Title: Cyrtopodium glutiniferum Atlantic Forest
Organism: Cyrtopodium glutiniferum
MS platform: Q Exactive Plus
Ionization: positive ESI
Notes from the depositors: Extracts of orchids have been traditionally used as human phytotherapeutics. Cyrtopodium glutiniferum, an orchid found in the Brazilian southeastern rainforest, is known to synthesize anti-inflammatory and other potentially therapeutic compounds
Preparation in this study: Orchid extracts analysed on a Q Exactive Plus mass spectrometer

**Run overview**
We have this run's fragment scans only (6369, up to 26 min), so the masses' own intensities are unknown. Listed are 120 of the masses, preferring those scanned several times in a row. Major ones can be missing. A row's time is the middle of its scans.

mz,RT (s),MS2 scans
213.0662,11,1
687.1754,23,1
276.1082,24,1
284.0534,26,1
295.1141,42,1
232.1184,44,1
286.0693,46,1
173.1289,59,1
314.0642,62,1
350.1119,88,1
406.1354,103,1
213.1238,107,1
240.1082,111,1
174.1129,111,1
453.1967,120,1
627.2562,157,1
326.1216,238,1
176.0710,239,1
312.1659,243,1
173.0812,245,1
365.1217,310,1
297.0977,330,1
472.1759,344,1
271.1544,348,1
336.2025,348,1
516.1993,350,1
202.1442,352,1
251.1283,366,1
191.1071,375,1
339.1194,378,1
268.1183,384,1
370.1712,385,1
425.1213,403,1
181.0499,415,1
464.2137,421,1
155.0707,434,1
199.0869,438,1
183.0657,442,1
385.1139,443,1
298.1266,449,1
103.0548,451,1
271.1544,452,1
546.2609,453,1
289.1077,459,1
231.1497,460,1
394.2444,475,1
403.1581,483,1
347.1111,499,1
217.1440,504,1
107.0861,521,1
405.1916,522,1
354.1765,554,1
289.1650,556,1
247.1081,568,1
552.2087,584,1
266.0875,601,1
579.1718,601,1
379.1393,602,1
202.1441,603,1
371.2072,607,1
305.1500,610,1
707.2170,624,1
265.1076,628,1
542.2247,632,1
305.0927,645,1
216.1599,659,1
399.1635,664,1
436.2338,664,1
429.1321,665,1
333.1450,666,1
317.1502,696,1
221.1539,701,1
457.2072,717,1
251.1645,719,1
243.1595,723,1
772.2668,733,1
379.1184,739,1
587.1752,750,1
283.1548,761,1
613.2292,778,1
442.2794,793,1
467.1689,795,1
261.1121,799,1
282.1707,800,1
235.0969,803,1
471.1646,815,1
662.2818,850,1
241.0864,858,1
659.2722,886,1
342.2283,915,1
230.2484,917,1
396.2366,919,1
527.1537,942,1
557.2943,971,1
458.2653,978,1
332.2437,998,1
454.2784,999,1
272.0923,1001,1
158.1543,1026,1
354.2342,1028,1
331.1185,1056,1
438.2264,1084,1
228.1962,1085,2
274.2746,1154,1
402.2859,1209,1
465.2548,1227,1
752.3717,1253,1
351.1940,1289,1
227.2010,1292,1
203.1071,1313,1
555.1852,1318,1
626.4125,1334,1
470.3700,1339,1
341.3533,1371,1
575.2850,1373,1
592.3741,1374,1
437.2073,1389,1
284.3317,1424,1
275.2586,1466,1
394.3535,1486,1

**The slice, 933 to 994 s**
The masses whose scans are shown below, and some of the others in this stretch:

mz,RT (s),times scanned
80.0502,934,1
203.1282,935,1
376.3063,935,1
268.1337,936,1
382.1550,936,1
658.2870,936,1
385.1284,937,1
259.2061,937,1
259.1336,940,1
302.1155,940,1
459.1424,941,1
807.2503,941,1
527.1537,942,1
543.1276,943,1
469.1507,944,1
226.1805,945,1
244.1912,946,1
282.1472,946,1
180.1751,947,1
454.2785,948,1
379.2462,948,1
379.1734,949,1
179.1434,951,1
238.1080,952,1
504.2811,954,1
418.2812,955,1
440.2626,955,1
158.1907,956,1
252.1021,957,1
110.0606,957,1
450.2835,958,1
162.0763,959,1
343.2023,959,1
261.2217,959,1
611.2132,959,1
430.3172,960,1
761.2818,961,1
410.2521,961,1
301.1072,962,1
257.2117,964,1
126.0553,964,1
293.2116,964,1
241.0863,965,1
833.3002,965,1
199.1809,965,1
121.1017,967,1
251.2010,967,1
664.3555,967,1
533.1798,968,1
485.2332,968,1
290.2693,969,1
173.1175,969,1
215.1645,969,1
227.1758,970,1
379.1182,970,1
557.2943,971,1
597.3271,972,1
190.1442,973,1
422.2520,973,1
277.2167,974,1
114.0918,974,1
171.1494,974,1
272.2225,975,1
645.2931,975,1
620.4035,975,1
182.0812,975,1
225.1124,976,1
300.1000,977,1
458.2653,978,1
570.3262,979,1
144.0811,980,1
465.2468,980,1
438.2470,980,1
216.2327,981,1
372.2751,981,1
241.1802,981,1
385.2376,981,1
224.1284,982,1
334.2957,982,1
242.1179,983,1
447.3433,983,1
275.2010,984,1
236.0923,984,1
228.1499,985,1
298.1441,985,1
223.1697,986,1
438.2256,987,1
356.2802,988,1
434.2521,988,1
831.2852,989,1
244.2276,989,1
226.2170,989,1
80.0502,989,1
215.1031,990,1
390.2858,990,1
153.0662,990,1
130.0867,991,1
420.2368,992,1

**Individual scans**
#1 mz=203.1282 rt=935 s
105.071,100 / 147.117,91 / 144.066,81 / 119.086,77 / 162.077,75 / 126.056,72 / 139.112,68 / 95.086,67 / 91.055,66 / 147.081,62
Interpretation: C10H19O4+; most likely C10H18O4 as [M+H]+. No structure assigned.
Fragment ions: 91.055 = C7H7+ | 95.086 = C7H11+ | 105.071 = C8H9+ | 119.086 = C9H11+ | 139.112 = C9H15O+ (CH2O2 + H2O lost)
Chance of each structure for C10H18O4 [M+H]+: 0.16 Sebacic acid, O=C(O)CCCCCCCCC(=O)O | 0.84 not listed

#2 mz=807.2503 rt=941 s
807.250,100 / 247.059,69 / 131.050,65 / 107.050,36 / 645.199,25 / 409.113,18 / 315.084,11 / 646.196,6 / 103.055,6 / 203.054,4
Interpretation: Ion formula probably C39H44NaO17+.
Fragment ions: 103.055 = C8H7+ | 107.050 = C7H7O+ | 131.050 = C9H7O+ | 203.054 = C6H12NaO6+ | 247.059 = C11H12NaO5+ | 409.113 = C17H22NaO10+ | 645.199 = C33H34NaO12+ | 807.250 = precursor

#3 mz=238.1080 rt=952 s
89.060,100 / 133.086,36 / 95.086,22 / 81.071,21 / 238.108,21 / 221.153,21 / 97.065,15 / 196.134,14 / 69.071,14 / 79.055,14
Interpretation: C12H16NO4+; most likely C12H15NO4 as [M+H]+. No structure assigned.
Fragment ions: 69.071 = C5H9+ | 79.055 = C6H7+ | 81.071 = C6H9+ | 89.060 = C4H9O2+ | 95.086 = C7H11+ | 97.065 = C6H9O+ | 133.086 = C6H13O3+ | 238.108 = precursor

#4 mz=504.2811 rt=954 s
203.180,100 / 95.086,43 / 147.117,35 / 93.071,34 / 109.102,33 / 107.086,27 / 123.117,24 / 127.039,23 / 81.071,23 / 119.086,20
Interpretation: C24H42NO10+; most likely C24H38O10 as [M+NH4]+. No structure assigned.
Fragment ions: 81.071 = C6H9+ | 93.071 = C7H9+ | 95.086 = C7H11+ | 107.086 = C8H11+ | 109.102 = C8H13+ | 119.086 = C9H11+ | 123.117 = C9H15+ | 127.039 = C6H7O3+ | 147.117 = C11H15+ | 203.180 = C15H23+

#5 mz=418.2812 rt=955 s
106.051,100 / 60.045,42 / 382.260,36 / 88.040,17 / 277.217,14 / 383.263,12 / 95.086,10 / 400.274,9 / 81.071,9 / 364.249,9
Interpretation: C21H40NO7+; most likely C21H39NO7 as [M+H]+. No structure assigned. Likely class: Carboxylic acids and derivatives.
Fragment ions: 60.045 = C2H6NO+ | 81.071 = C6H9+ | 88.040 = C3H6NO2+ | 95.086 = C7H11+ | 106.051 = C3H8NO3+ | 277.217 = C18H29O2+ | 382.260 = C21H36NO5+ (2 H2O lost)

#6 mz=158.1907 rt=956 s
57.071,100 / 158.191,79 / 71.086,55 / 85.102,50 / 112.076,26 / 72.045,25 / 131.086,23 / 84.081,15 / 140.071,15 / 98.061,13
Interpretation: Composition C10H24N+; not identified further. Likely class: Organonitrogen compounds.
Fragment ions: 57.071 = C4H9+ | 71.086 = C5H11+ (C5H13N lost) | 85.102 = C6H13+ (C4H11N lost) | 158.191 = precursor

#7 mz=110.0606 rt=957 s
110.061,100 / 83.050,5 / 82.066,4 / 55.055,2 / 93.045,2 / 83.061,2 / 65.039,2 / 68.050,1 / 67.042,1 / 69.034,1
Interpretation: Composition C6H8NO+; not identified further.
Fragment ions: 55.055 = C4H7+ (C2HNO lost) | 65.039 = C5H5+ (CH3NO lost) | 68.050 = C4H6N+ (C2H2O lost) | 69.034 = C4H5O+ (C2H3N lost) | 82.066 = C5H8N+ (CO lost) | 83.050 = C5H7O+ (HCN lost) | 110.061 = precursor

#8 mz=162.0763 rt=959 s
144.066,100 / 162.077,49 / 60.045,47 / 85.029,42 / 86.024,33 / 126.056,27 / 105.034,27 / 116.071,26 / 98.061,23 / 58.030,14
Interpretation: Composition C6H12NO4+; not identified further.
Fragment ions: 58.030 = C2H4NO+ | 60.045 = C2H6NO+ | 85.029 = C4H5O2+ (C2H7NO2 lost) | 86.024 = C3H4NO2+ (C3H8O2 lost) | 98.061 = C5H8NO+ (CH2O2 + H2O lost) | 116.071 = C5H10NO2+ (CH2O2 lost) | 126.056 = C6H8NO2+ (2 H2O lost) | 144.066 = C6H10NO3+ (H2O lost) | 162.077 = precursor
Chance of each structure: 0.11 2-amino-3,4,5,6-tetrahydroxyhexanal, NC(C=O)C(O)C(O)C(O)CO as [M+H-H2O]+ | 0.05 Glucosamine, NC1C(O)OC(CO)C(O)C1O as [M+H-H2O]+ | 0.03 3-amino-2,3-dideoxy-scyllo-inosose, NC1CC(=O)C(O)C(O)C1O as [M+H]+ | 0.81 not listed

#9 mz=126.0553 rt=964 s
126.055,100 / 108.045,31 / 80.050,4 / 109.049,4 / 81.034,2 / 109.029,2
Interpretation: Composition C6H8NO2+; not identified further.
Fragment ions: 80.050 = C5H6N+ (CH2O2 lost) | 81.034 = C5H5O+ (CH3NO lost) | 108.045 = C6H6NO+ (H2O lost) | 109.029 = C6H5O2+ (NH3 lost) | 126.055 = precursor

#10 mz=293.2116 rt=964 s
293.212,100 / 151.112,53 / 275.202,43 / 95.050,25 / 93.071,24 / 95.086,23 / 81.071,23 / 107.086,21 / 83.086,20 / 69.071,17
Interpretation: Composition C18H29O3+; not identified further. Likely class: Fatty Acyls. Possibly formed in the source.
Fragment ions: 69.071 = C5H9+ | 81.071 = C6H9+ | 83.086 = C6H11+ | 93.071 = C7H9+ | 95.050 = C6H7O+ | 95.086 = C7H11+ | 107.086 = C8H11+ | 151.112 = C10H15O+ | 275.202 = C18H27O2+ (H2O lost) | 293.212 = precursor

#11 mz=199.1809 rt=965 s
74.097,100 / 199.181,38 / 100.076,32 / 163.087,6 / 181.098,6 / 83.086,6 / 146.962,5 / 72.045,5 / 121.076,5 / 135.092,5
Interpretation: C11H23N2O+; most likely C11H22N2O as [M+H]+. No structure assigned. Likely class: Organic carbonic acids and derivatives.
Fragment ions: 72.045 = C3H6NO+ | 74.097 = C4H12N+ | 83.086 = C6H11+ | 100.076 = C5H10NO+ (C6H13N lost) | 199.181 = precursor
Chance of each structure for C11H22N2O [M+H]+: 0.17 3-cyclohexyl-1,1-diethylurea, CCN(CC)C(=O)NC1CCCCC1 | 0.05 3-(cyclopentylmethyl)-1,1-diethylurea, CCN(CC)C(=O)NCC1CCCC1 | 0.78 not listed

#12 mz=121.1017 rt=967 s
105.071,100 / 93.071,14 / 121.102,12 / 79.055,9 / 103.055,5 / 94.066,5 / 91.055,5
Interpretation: Composition C9H13+; not identified further. Likely class: Benzene and substituted derivatives.
Fragment ions: 79.055 = C6H7+ (C3H6 lost) | 91.055 = C7H7+ (C2H6 lost) | 93.071 = C7H9+ (C2H4 lost) | 105.071 = C8H9+ (CH4 lost) | 121.102 = precursor

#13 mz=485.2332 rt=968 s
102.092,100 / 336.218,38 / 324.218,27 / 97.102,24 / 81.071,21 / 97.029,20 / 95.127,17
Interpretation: Fragments with one fitting formula: 102.092 C5H12NO+, 97.102 C7H13+, 97.029 C5H5O2+, 81.071 C6H9+. Ranked ion formulas (unconfirmed): C23H37N2O7S+ 0.14.

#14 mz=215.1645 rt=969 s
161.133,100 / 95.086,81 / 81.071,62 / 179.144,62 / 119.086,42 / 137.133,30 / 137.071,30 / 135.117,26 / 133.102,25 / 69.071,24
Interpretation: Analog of 12-Hydroxy lauric acid (O=C(O)CCCCCCCCCCCO); mass difference -2.0157, -H2. So [M+H]+ of C12H22O3. The link is tentative.
Fragment ions: 69.071 = C5H9+ | 81.071 = C6H9+ | 95.086 = C7H11+ | 119.086 = C9H11+ | 133.102 = C10H13+ | 135.117 = C10H15+ | 137.133 = C10H17+ (C2H6O3 lost) | 161.133 = C12H17+ (3 H2O lost) | 179.144 = C12H19O+ (2 H2O lost)

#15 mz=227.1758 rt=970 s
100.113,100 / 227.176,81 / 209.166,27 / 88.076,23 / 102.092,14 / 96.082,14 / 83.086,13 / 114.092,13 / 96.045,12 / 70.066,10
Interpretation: Composition C12H23N2O2+; not identified further.
Fragment ions: 70.066 = C4H8N+ | 83.086 = C6H11+ | 88.076 = C4H10NO+ | 96.045 = C5H6NO+ | 96.082 = C6H10N+ | 100.113 = C6H14N+ | 102.092 = C5H12NO+ | 114.092 = C6H12NO+ | 209.166 = C12H21N2O+ (H2O lost) | 227.176 = precursor

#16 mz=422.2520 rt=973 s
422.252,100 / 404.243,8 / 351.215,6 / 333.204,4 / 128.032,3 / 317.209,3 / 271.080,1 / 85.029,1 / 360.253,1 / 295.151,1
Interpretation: C21H37NNaO6+; most likely C21H37NO6 as [M+Na]+. No structure assigned.
Fragment ions: 85.029 = C4H5O2+ | 128.032 = C3H7NNaO3+ | 351.215 = C18H32NaO5+ (C3H5NO lost) | 360.253 = C20H35NNaO3+ (CH2O3 lost) | 404.243 = C21H35NNaO5+ (H2O lost) | 422.252 = precursor

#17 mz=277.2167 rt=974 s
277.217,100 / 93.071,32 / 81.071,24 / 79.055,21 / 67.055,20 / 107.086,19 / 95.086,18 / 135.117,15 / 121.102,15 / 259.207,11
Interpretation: Composition C18H29O2+; not identified further.
Fragment ions: 67.055 = C5H7+ | 79.055 = C6H7+ | 81.071 = C6H9+ | 93.071 = C7H9+ | 95.086 = C7H11+ | 107.086 = C8H11+ | 121.102 = C9H13+ | 135.117 = C10H15+ | 259.207 = C18H27O+ (H2O lost) | 277.217 = precursor

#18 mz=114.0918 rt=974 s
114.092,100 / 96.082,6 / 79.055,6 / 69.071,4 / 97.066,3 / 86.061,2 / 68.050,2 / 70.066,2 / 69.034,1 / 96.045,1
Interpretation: Composition C6H12NO+; not identified further.
Fragment ions: 68.050 = C4H6N+ (C2H6O lost) | 69.034 = C4H5O+ (C2H7N lost) | 69.071 = C5H9+ (CH3NO lost) | 70.066 = C4H8N+ (C2H4O lost) | 79.055 = C6H7+ (H2O + NH3 lost) | 86.061 = C4H8NO+ (C2H4 lost) | 96.082 = C6H10N+ (H2O lost) | 97.066 = C6H9O+ (NH3 lost) | 114.092 = precursor

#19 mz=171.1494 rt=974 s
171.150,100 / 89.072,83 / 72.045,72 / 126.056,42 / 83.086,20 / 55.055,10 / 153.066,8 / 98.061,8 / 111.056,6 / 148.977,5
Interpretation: C9H19N2O+; most likely C9H18N2O as [M+H]+. No structure assigned.
Fragment ions: 55.055 = C4H7+ | 72.045 = C3H6NO+ (C6H13N lost) | 83.086 = C6H11+ (C3H8N2O lost) | 89.072 = C3H9N2O+ (C6H10 lost) | 98.061 = C5H8NO+ (C4H11N lost) | 171.150 = precursor
Chance of each structure for C9H18N2O [M+H]+: 0.20 3-Cyclohexyl-1,1-dimethylurea, CN(C)C(=O)NC1CCCCC1 | 0.80 not listed

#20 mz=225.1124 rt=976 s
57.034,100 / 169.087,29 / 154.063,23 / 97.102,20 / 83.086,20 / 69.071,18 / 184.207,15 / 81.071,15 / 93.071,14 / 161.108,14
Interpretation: C12H17O4+; most likely C12H16O4 as [M+H]+. No structure assigned.
Fragment ions: 57.034 = C3H5O+ | 69.071 = C5H9+ | 81.071 = C6H9+ | 83.086 = C6H11+ | 93.071 = C7H9+ | 97.102 = C7H13+ | 154.063 = C8H10O3+• | 169.087 = C9H13O3+ (C3H4O lost)

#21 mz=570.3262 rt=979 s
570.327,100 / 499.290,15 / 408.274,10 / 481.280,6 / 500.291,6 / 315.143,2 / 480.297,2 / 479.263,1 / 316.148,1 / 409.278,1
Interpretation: C27H49NNaO10+; most likely C27H49NO10 as [M+Na]+. No structure assigned.
Fragment ions: 315.143 = C13H24NaO7+ | 408.274 = C21H39NNaO5+ | 479.263 = C24H40NaO8+ (C3H9NO2 lost) | 481.280 = C24H42NaO8+ (C3H7NO2 lost) | 499.290 = C24H44NaO9+ (C3H5NO lost) | 570.327 = precursor

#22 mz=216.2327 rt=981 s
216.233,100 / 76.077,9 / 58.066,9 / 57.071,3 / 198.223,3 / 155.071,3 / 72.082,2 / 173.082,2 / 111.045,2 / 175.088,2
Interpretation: C13H30NO+; most likely C13H29NO as [M+H]+. No structure assigned.
Fragment ions: 57.071 = C4H9+ | 58.066 = C3H8N+ | 72.082 = C4H10N+ | 76.077 = C3H10NO+ | 198.223 = C13H28N+ (H2O lost) | 216.233 = precursor

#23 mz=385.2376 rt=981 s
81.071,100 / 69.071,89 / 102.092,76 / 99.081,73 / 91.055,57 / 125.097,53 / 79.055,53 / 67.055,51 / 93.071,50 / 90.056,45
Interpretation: Composition C24H33O4+; not identified further.
Fragment ions: 67.055 = C5H7+ | 69.071 = C5H9+ | 79.055 = C6H7+ | 81.071 = C6H9+ | 91.055 = C7H7+ | 93.071 = C7H9+ | 99.081 = C6H11O+ | 125.097 = C8H13O+

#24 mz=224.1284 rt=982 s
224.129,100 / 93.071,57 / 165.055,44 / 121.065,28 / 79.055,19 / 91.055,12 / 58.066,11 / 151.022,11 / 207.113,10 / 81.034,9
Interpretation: Composition C12H18NO3+; not identified further.
Fragment ions: 58.066 = C3H8N+ | 79.055 = C6H7+ | 81.034 = C5H5O+ | 91.055 = C7H7+ | 93.071 = C7H9+ | 121.065 = C8H9O+ | 165.055 = C9H9O3+ (C3H9N lost) | 224.129 = precursor
Chance of each structure for C12H18NO3 [M]+: 0.10 tyrosine betaine, C[N+](C)(C)C(Cc1ccc(O)cc1)C(=O)O | 0.05 C[N+](C)(C)CC(OC(=O)O)c1ccccc1 (in silico) | 0.85 not listed

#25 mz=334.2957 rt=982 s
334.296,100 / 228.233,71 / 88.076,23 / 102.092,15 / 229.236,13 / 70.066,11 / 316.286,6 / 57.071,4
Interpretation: C18H40NO4+; most likely C18H39NO4 as [M+H]+. No structure assigned. Likely class: Organonitrogen compounds.
Fragment ions: 57.071 = C4H9+ | 70.066 = C4H8N+ | 88.076 = C4H10NO+ | 102.092 = C5H12NO+ | 228.233 = C14H30NO+ | 316.286 = C18H38NO3+ (H2O lost) | 334.296 = precursor
Chance of each structure for C18H39NO4 [M+H]+: 0.17 CCCCCCCCCCN(CCO)CCOCCOCCO (in silico) | 0.83 not listed

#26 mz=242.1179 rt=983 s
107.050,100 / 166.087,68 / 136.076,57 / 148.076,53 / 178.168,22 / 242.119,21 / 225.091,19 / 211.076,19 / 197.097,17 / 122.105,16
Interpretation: Composition C15H16NO2+; not identified further.
Fragment ions: 107.050 = C7H7O+ | 136.076 = C8H10NO+ | 148.076 = C9H10NO+ (C6H6O lost) | 166.087 = C9H12NO2+ (C6H4 lost) | 197.097 = C14H13O+ (CH3NO lost) | 211.076 = C14H11O2+ (CH5N lost) | 225.091 = C15H13O2+ (NH3 lost) | 242.119 = precursor

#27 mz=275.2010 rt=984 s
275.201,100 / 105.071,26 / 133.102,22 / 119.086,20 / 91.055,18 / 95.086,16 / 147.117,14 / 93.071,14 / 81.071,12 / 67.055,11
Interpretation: Composition C18H27O2+; not identified further. Likely class: Fatty Acyls.
Fragment ions: 67.055 = C5H7+ | 81.071 = C6H9+ | 91.055 = C7H7+ | 93.071 = C7H9+ | 95.086 = C7H11+ | 105.071 = C8H9+ | 119.086 = C9H11+ | 133.102 = C10H13+ | 147.117 = C11H15+ | 275.201 = precursor

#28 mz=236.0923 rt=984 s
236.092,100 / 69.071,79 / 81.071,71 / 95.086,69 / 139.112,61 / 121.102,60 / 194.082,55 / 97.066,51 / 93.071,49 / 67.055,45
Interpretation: Composition C12H14NO4+; not identified further.
Fragment ions: 67.055 = C5H7+ | 69.071 = C5H9+ | 81.071 = C6H9+ | 93.071 = C7H9+ | 95.086 = C7H11+ | 97.066 = C6H9O+ | 121.102 = C9H13+ | 194.082 = C10H12NO3+ (C2H2O lost) | 236.092 = precursor

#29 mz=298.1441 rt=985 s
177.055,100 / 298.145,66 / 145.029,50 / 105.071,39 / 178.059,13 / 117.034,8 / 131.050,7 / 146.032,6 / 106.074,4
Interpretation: Composition C18H20NO3+; not identified further. Likely class: Cinnamic acids and derivatives.
Fragment ions: 105.071 = C8H9+ | 117.034 = C8H5O+ | 131.050 = C9H7O+ | 145.029 = C9H5O2+ | 177.055 = C10H9O3+ | 298.145 = precursor

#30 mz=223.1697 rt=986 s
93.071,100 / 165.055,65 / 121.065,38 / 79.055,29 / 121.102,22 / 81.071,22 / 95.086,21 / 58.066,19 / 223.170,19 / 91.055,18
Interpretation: Composition C14H23O2+; not identified further.
Fragment ions: 79.055 = C6H7+ | 81.071 = C6H9+ | 91.055 = C7H7+ | 93.071 = C7H9+ | 95.086 = C7H11+ | 121.065 = C8H9O+ | 121.102 = C9H13+ | 223.170 = precursor

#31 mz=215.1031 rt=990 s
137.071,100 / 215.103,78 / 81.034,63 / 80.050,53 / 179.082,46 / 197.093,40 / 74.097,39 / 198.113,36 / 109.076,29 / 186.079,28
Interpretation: C9H15N2O4+; most likely C9H14N2O4 as [M+H]+. No structure assigned. Likely class: Diazines.
Fragment ions: 74.097 = C4H12N+ | 80.050 = C5H6N+ | 81.034 = C5H5O+ | 109.076 = C6H9N2+ | 137.071 = C7H9N2O+ (C2H6O3 lost) | 179.082 = C9H11N2O2+ (2 H2O lost) | 197.093 = C9H13N2O3+ (H2O lost) | 215.103 = precursor
Chance of each structure for C9H14N2O4 [M+H]+: 0.07 1-(5-methylpyrazin-2-yl)butane-1,2,3,4-tetrol, Cc1cnc(C(O)C(O)C(O)CO)cn1 | 0.07 1-(6-methylpyrazin-2-yl)butane-1,2,3,4-tetrol, Cc1cncc(C(O)C(O)C(O)CO)n1 | 0.86 not listed

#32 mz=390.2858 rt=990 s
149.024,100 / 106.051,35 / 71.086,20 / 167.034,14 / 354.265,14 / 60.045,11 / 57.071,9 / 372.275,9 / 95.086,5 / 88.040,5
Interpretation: C20H40NO6+; most likely C20H39NO6 as [M+H]+. No structure assigned.
Fragment ions: 57.071 = C4H9+ | 60.045 = C2H6NO+ | 71.086 = C5H11+ | 88.040 = C3H6NO2+ | 95.086 = C7H11+ | 106.051 = C3H8NO3+ | 149.024 = C8H5O3+ | 167.034 = C8H7O4+ | 354.265 = C20H36NO4+ (2 H2O lost) | 372.275 = C20H38NO5+ (H2O lost)

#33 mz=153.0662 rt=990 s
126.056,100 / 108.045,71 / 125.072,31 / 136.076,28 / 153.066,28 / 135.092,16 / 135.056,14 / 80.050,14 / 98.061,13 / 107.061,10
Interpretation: C7H9N2O2+; most likely C7H8N2O2 as [M+H]+. No structure assigned.
Fragment ions: 80.050 = C5H6N+ (C2H3NO2 lost) | 98.061 = C5H8NO+ (C2HNO lost) | 107.061 = C6H7N2+ (CH2O2 lost) | 108.045 = C6H6NO+ (CH3NO lost) | 125.072 = C6H9N2O+ (CO lost) | 126.056 = C6H8NO2+ (HCN lost) | 135.056 = C7H7N2O+ (H2O lost) | 153.066 = precursor

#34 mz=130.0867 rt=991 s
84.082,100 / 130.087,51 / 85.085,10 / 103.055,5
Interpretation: C6H12NO2+; most likely C6H11NO2 as [M+H]+. No structure assigned.
Fragment ions: 84.082 = C5H10N+ (CH2O2 lost) | 130.087 = precursor

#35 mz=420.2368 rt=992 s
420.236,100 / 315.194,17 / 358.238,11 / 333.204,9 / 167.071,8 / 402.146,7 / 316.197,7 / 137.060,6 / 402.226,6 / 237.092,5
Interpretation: C21H35NNaO6+; most likely C21H35NO6 as [M+Na]+. No structure assigned.
Fragment ions: 137.060 = C8H9O2+ | 167.071 = C9H11O3+ | 315.194 = C18H28NaO3+ | 358.238 = C20H33NNaO3+ (CH2O3 lost) | 402.226 = C21H33NNaO5+ (H2O lost) | 420.236 = precursor

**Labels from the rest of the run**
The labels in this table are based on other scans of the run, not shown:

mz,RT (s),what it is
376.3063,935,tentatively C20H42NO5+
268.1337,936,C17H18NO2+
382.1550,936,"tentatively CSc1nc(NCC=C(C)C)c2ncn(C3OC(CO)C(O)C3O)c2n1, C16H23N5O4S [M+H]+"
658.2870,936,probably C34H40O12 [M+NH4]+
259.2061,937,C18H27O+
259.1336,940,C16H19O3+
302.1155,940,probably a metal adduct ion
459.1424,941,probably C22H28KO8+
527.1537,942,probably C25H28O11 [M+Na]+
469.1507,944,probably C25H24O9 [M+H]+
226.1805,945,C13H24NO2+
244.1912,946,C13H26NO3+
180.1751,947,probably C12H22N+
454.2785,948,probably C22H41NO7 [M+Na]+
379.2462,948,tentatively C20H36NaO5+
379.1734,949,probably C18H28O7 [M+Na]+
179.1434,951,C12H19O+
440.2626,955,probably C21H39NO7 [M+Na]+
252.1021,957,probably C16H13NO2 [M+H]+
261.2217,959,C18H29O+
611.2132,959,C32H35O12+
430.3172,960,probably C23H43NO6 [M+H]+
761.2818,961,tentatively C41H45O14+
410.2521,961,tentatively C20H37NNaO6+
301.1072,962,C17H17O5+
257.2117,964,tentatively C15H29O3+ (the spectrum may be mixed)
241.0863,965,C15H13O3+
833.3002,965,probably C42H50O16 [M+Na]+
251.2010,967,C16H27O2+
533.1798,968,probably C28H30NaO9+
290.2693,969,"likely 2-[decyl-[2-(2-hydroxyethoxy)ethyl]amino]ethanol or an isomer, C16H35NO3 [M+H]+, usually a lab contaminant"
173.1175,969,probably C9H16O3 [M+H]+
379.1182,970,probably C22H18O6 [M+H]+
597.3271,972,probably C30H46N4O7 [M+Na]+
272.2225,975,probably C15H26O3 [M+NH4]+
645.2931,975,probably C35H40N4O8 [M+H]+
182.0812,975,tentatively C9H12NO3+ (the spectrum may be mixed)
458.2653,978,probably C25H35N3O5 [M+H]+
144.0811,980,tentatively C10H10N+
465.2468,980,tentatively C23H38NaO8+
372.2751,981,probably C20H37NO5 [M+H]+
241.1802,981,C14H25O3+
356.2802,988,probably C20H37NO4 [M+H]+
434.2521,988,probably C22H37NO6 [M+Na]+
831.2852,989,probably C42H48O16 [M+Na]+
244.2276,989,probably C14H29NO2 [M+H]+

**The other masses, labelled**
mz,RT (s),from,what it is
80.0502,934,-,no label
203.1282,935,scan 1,probably C10H18O4 [M+H]+
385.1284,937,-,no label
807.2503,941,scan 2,tentatively C39H44NaO17+
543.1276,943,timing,probably [M+K]+ of the molecule that gives 527.1537 (C25H28O11)
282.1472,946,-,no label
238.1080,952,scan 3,probably C12H15NO4 [M+H]+
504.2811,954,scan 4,probably C24H38O10 [M+NH4]+
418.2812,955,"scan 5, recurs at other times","probably C21H39NO7 [M+H]+ (perhaps background, or a peak's tail)"
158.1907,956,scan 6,C10H24N+
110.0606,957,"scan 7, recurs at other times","C6H8NO+ (perhaps background, or a peak's tail)"
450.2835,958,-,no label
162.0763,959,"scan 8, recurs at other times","C6H12NO4+ (perhaps background, or a peak's tail)"
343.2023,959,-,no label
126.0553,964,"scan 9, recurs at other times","C6H8NO2+ (perhaps background, or a peak's tail)"
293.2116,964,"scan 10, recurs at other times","C18H29O3+ (perhaps background, or a peak's tail)"
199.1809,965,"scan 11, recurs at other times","probably C11H22N2O [M+H]+ (perhaps background, or a peak's tail)"
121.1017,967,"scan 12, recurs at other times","C9H13+ (perhaps background, or a peak's tail)"
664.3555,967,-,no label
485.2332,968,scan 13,no label
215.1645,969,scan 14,probably C12H22O3 [M+H]+
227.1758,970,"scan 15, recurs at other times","C12H23N2O2+ (perhaps background, or a peak's tail)"
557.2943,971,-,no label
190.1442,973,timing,probably [M+NH4]+ of the molecule that gives 173.1175 (C9H16O3)
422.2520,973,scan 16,probably C21H37NO6 [M+Na]+
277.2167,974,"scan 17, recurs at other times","C18H29O2+ (perhaps background, or a peak's tail)"
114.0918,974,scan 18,C6H12NO+
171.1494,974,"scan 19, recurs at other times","probably C9H18N2O [M+H]+ (perhaps background, or a peak's tail)"
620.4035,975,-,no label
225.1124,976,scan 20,probably C12H16O4 [M+H]+
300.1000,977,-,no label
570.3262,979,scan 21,probably C27H49NO10 [M+Na]+
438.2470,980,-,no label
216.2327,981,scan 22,probably C13H29NO [M+H]+
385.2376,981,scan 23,C24H33O4+
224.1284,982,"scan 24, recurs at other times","C12H18NO3+ (perhaps background, or a peak's tail)"
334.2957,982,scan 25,probably C18H39NO4 [M+H]+
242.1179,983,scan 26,C15H16NO2+
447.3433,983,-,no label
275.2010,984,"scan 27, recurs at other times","C18H27O2+ (perhaps background, or a peak's tail)"
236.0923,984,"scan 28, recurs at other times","C12H14NO4+ (perhaps background, or a peak's tail)"
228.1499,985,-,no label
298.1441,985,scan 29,C18H20NO3+
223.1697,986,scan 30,C14H23O2+
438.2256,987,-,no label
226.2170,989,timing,probably [M+H-H2O]+ of the molecule that gives 244.2276 (C14H29NO2)
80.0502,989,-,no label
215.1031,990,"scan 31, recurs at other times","probably C9H14N2O4 [M+H]+ (perhaps background, or a peak's tail)"
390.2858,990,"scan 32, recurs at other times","probably C20H39NO6 [M+H]+ (perhaps background, or a peak's tail)"
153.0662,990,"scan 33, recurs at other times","probably C7H8N2O2 [M+H]+ (perhaps background, or a peak's tail)"
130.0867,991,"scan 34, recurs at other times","probably C6H11NO2 [M+H]+ (perhaps background, or a peak's tail)"
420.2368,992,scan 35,probably C21H35NO6 [M+Na]+

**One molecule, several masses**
- At 942 s, 2 masses probably come from one molecule, C25H28O11: 527.1537 [M+Na]+ and 543.1276 [M+K]+.
- At 969 s, 2 masses probably come from one molecule, C9H16O3: 173.1175 [M+H]+ and 190.1442 [M+NH4]+.
- At 989 s, 2 masses probably come from one molecule, C14H29NO2: 244.2276 [M+H]+ and 226.2170 [M+H-H2O]+.